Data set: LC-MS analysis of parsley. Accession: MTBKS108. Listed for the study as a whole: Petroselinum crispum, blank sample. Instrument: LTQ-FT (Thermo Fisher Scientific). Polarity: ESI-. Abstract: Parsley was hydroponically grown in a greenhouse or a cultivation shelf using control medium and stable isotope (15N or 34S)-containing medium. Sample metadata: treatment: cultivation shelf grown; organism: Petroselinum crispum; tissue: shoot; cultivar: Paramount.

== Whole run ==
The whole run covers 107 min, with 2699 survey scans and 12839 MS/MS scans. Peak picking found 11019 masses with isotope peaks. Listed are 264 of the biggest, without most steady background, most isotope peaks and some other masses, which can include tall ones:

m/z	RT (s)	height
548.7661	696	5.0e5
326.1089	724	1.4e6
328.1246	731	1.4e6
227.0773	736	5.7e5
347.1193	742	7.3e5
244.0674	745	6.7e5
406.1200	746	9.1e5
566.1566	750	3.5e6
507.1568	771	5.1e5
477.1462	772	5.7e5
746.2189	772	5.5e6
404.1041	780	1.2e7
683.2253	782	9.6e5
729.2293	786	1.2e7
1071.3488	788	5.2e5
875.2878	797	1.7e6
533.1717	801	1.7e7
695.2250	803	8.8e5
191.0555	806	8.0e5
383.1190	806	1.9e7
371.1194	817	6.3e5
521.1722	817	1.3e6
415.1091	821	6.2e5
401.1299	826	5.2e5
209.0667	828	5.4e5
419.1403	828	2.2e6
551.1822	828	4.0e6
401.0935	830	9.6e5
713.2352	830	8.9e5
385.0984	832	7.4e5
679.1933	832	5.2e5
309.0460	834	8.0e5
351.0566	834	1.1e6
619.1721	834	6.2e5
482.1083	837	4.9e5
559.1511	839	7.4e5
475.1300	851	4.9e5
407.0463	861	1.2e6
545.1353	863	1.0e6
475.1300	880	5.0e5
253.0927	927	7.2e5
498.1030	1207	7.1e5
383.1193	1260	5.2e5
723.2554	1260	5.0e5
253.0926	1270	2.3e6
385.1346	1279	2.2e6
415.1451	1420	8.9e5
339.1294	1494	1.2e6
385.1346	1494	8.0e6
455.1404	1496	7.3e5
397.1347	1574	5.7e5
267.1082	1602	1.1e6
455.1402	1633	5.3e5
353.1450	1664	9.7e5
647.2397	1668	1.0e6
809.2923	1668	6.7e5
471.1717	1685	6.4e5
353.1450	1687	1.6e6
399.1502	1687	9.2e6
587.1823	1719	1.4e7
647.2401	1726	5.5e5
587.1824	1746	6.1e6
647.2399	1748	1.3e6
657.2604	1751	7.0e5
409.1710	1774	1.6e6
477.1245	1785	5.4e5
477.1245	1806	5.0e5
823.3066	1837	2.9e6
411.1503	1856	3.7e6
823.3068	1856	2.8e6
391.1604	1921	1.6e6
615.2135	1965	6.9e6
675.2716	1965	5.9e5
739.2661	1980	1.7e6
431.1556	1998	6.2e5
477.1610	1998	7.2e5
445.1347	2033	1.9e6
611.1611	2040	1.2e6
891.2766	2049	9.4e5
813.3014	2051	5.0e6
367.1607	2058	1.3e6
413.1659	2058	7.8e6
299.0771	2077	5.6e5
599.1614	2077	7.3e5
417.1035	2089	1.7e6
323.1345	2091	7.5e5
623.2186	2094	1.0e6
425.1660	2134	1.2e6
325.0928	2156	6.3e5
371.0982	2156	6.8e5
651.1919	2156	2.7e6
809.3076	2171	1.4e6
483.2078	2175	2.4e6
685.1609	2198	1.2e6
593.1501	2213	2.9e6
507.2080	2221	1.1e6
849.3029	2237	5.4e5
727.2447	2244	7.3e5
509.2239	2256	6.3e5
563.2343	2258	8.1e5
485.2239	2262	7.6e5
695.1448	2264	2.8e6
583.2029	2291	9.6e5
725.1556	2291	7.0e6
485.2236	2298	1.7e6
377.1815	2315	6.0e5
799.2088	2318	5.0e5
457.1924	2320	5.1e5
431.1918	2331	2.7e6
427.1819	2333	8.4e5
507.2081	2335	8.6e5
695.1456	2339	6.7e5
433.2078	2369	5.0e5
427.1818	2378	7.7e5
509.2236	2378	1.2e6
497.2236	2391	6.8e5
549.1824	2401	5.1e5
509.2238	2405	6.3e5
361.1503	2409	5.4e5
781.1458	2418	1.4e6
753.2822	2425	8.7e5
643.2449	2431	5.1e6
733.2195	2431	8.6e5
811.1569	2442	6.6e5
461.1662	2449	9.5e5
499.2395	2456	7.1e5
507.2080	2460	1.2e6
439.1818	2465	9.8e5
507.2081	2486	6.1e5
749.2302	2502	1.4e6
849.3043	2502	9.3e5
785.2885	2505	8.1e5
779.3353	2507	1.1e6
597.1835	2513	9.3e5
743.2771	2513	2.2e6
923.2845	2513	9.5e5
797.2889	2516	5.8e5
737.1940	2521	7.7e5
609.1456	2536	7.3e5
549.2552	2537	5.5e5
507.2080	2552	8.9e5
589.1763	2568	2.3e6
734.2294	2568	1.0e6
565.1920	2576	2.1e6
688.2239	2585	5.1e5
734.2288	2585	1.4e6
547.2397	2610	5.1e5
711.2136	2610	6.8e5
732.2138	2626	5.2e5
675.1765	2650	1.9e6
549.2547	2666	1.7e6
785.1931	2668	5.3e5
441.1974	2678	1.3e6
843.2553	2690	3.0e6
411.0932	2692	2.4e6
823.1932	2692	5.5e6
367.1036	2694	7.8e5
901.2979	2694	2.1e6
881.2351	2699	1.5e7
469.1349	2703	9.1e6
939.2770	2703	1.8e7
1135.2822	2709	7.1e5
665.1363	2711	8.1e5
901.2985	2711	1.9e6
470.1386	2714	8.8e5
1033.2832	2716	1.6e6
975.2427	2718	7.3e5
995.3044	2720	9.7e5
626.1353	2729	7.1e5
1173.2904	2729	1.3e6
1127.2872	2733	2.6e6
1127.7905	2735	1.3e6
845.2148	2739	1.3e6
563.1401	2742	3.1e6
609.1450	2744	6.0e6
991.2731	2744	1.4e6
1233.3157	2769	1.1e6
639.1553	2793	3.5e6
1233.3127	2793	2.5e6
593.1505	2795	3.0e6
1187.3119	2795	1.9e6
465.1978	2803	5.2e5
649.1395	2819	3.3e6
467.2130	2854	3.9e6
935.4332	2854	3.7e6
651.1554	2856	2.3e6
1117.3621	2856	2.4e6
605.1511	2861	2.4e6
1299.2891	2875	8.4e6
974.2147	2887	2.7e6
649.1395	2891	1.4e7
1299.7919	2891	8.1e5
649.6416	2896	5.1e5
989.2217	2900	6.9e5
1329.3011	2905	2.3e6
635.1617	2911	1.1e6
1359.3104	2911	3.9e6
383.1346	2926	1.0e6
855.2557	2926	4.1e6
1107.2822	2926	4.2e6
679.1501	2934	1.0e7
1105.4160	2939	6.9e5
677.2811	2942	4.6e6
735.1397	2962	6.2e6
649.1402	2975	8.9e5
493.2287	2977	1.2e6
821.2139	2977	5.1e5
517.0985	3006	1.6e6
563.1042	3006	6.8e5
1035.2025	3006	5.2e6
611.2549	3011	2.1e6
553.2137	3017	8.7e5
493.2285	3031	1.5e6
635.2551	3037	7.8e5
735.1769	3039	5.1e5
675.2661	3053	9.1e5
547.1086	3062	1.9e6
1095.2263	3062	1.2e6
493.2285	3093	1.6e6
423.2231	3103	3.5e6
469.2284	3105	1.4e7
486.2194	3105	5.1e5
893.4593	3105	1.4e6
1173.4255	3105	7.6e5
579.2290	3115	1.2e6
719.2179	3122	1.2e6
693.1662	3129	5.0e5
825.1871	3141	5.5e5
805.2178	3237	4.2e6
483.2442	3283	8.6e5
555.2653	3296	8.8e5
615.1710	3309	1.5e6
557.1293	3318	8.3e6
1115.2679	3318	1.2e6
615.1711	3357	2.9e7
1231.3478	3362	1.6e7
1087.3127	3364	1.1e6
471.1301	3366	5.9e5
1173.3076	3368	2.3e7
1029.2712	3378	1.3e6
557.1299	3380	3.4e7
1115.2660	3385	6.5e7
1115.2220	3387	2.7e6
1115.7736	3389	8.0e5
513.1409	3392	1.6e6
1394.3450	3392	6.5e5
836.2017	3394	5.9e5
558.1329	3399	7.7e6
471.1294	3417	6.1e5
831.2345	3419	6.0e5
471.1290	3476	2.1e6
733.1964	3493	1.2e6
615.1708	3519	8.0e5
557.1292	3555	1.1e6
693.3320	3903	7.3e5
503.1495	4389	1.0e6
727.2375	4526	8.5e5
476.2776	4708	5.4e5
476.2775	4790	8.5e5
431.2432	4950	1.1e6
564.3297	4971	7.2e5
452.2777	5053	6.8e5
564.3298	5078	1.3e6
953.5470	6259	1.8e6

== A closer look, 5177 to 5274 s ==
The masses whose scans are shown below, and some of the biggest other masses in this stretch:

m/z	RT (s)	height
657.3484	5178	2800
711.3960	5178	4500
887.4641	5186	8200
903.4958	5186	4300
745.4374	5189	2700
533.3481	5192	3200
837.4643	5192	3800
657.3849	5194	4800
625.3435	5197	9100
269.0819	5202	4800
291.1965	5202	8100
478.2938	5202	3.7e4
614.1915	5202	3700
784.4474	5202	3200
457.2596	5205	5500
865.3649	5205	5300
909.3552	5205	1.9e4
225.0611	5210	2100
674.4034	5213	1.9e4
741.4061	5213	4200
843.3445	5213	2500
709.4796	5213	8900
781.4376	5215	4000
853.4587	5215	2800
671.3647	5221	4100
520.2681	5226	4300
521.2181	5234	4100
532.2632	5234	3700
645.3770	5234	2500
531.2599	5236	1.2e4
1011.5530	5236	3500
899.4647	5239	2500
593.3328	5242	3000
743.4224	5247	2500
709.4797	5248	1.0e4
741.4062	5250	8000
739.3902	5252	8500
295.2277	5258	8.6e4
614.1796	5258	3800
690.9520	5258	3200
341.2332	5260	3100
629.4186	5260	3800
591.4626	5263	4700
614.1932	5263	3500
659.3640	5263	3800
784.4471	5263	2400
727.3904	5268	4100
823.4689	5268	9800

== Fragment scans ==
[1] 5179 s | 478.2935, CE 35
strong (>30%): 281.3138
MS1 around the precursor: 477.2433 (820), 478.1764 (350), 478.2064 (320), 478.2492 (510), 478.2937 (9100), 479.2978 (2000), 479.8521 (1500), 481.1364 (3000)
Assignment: The ion is C23H45NO7P-. This scan alone may not settle the call.

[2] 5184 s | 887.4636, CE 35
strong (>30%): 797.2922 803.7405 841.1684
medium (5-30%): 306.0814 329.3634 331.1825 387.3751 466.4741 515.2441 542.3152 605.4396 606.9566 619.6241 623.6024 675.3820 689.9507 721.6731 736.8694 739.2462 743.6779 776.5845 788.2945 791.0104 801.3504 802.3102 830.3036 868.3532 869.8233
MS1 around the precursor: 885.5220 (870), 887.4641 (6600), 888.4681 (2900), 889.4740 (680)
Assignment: Best ion formula, uncertain: C44H71O18-. Much of the strong signal is not assigned to this ion.

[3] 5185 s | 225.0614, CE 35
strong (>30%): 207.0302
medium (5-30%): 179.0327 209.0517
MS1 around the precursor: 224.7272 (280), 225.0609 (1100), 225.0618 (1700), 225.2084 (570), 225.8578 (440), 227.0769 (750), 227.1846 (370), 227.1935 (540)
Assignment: Best ion formula, uncertain: C7H13O8-. Much of the strong signal is not assigned to this ion. The spectrum may be mixed.

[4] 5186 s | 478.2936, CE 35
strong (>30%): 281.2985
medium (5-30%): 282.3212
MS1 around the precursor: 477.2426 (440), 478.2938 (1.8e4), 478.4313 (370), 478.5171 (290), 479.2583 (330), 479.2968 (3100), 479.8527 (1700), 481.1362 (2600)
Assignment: Best ion formula, uncertain: C23H45NO7P-.

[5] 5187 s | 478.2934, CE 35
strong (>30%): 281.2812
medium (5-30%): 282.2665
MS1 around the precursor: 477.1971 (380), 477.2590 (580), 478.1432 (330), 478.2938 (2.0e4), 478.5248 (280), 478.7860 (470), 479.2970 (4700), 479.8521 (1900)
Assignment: The ion is C23H45NO7P-. This scan alone may not settle the call.

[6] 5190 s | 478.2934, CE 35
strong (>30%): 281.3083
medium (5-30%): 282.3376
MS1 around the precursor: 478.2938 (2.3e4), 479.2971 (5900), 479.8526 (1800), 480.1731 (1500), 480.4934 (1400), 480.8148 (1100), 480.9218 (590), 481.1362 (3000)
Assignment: Tentatively the lipid LPE 18:1 (C23H46NO7P, [M-H]-). This scan alone may not settle the call.

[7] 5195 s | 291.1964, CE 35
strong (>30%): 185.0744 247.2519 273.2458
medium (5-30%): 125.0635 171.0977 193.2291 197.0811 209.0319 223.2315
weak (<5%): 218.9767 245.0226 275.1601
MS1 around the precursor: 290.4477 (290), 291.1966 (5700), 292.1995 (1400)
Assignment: The ion is C18H27O3-. This scan alone may not settle the call. Much of the strong signal is not assigned to this ion.

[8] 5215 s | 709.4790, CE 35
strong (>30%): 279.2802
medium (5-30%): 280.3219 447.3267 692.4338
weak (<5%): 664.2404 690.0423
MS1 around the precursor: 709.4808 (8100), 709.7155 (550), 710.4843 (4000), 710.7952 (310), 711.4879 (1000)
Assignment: Formula candidates: C42H65N2O7-, score 0.33. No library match.

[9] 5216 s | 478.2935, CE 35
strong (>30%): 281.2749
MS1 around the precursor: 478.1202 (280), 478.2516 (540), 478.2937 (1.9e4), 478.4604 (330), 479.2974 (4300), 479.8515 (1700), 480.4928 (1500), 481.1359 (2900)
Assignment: Best ion formula, uncertain: C23H45NO7P-. This scan alone may not settle the call.

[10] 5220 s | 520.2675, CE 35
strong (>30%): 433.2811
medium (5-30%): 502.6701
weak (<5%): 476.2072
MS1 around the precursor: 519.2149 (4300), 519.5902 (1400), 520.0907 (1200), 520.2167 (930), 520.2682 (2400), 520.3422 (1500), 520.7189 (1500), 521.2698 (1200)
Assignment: Formula candidates: C24H43NO9P-, score 0.57. The first would be C24H44NO9P as [M-H]-. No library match. The spectrum may be mixed.

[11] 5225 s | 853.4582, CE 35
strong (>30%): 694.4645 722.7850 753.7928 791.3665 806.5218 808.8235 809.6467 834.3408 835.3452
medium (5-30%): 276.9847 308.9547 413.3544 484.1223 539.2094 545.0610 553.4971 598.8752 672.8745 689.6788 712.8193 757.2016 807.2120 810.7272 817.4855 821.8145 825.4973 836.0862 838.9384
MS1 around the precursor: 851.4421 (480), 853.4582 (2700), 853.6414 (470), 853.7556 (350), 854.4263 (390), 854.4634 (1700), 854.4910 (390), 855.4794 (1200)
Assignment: Best ion formula, uncertain: C44H69O16-. Much of the strong signal is not assigned to this ion.

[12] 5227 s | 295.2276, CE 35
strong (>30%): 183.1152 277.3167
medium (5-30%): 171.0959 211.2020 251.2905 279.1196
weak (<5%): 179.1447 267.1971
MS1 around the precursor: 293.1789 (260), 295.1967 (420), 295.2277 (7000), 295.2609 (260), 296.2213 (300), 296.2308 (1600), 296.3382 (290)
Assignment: Best ion formula, uncertain: C18H31O3-. Much of the strong signal is not assigned to this ion.

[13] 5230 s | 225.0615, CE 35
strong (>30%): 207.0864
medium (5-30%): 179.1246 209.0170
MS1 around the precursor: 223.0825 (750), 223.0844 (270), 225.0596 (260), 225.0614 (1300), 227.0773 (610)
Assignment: Best ion formula, uncertain: C7H13O8-. Much of the strong signal is not assigned to this ion.

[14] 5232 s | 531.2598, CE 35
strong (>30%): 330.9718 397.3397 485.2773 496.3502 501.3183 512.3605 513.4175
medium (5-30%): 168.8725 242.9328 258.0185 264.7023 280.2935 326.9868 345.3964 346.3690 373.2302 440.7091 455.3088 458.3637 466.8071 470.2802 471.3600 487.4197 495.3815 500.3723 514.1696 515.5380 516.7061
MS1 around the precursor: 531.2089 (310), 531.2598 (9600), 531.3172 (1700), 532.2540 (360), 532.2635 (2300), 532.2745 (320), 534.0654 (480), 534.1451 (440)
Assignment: Best ion formula, uncertain: C29H39O9-. This scan alone may not settle the call. Much of the strong signal is not assigned to this ion.

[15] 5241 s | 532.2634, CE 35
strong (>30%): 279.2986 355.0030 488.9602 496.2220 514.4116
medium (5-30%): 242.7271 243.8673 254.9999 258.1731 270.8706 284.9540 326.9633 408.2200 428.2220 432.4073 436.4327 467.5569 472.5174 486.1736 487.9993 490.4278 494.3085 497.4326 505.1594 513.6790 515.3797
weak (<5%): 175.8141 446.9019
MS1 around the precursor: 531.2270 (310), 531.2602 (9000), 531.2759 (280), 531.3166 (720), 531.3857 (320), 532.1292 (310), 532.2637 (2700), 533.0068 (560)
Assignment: Best ion formula, uncertain: C29H39O9-. The selected precursor is its M+1 isotope peak.

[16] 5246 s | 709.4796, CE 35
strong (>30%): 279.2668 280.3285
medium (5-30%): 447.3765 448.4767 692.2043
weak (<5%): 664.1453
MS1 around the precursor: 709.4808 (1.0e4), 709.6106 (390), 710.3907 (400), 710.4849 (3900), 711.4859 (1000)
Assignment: Best ion formula, uncertain: C40H70O8P-. This scan alone may not settle the call.

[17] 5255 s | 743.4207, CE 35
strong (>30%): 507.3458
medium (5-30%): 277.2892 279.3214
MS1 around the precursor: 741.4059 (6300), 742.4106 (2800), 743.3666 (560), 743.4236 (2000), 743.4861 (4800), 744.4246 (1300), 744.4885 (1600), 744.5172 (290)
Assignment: Formula candidates: C42H65O7P2-, score 0.51. The first would be C42H66O7P2 as [M-H]-. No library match. The spectrum may be mixed.

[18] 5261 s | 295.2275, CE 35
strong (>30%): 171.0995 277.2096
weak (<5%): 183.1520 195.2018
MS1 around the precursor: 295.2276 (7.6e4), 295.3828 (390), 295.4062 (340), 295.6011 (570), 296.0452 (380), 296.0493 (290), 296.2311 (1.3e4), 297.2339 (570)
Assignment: Best ion formula, uncertain: C18H31O3-. Much of the strong signal is not assigned to this ion.

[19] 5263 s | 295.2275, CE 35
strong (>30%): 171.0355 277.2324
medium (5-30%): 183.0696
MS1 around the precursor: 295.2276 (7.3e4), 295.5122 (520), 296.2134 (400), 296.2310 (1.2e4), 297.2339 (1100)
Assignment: Best ion formula, uncertain: C18H31O3-. This scan alone may not settle the call. Much of the strong signal is not assigned to this ion.

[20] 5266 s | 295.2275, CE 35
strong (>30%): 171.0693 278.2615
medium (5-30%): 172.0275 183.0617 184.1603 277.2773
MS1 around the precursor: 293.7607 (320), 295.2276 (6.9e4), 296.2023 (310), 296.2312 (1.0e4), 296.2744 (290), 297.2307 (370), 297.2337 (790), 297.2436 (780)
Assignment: Best ion formula, uncertain: C18H31O3-. Much of the strong signal is not assigned to this ion.

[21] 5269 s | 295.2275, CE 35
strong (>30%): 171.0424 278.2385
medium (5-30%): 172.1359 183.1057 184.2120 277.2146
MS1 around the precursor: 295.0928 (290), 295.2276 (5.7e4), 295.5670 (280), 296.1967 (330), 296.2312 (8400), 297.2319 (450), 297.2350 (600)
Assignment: Best ion formula, uncertain: C18H31O3-. Much of the strong signal is not assigned to this ion.

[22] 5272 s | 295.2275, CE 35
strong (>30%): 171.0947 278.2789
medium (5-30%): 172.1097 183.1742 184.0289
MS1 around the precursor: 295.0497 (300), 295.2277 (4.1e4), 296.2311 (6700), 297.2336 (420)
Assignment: Best ion formula, uncertain: C18H31O3-. Much of the strong signal is not assigned to this ion.

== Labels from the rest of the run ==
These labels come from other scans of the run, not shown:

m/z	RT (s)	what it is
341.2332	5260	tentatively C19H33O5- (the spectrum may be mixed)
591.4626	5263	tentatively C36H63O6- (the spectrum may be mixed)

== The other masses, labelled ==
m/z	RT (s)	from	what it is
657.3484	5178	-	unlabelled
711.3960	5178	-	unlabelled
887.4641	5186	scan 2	tentatively C44H71O18- (the spectrum may be mixed)
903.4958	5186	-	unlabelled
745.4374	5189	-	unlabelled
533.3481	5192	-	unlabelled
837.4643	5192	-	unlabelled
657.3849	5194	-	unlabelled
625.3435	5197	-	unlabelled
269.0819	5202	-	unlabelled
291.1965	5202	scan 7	probably C18H27O3- (the spectrum may be mixed)
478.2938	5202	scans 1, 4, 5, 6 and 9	tentatively LPE 18:1, C23H46NO7P [M-H]-
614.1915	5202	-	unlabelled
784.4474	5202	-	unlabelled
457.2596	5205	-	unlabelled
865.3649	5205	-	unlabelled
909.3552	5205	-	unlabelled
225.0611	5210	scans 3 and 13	tentatively C7H13O8- (the spectrum may be mixed)
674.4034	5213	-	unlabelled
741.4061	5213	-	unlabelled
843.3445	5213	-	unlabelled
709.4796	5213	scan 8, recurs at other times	unlabelled (perhaps background, or a peak's tail)
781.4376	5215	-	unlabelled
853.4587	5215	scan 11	tentatively C44H69O16- (the spectrum may be mixed)
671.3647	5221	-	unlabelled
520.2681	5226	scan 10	unlabelled
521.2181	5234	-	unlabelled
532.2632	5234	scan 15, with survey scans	probably an isotope peak of 531.2599
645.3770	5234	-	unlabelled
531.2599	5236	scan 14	tentatively C29H39O9- (the spectrum may be mixed)
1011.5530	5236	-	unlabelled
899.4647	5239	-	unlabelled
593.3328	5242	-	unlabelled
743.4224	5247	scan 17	unlabelled
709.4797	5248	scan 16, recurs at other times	tentatively C40H70O8P- (perhaps background, or a peak's tail)
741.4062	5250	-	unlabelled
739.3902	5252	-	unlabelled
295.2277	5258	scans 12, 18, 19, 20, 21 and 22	tentatively C18H31O3- (the spectrum may be mixed)
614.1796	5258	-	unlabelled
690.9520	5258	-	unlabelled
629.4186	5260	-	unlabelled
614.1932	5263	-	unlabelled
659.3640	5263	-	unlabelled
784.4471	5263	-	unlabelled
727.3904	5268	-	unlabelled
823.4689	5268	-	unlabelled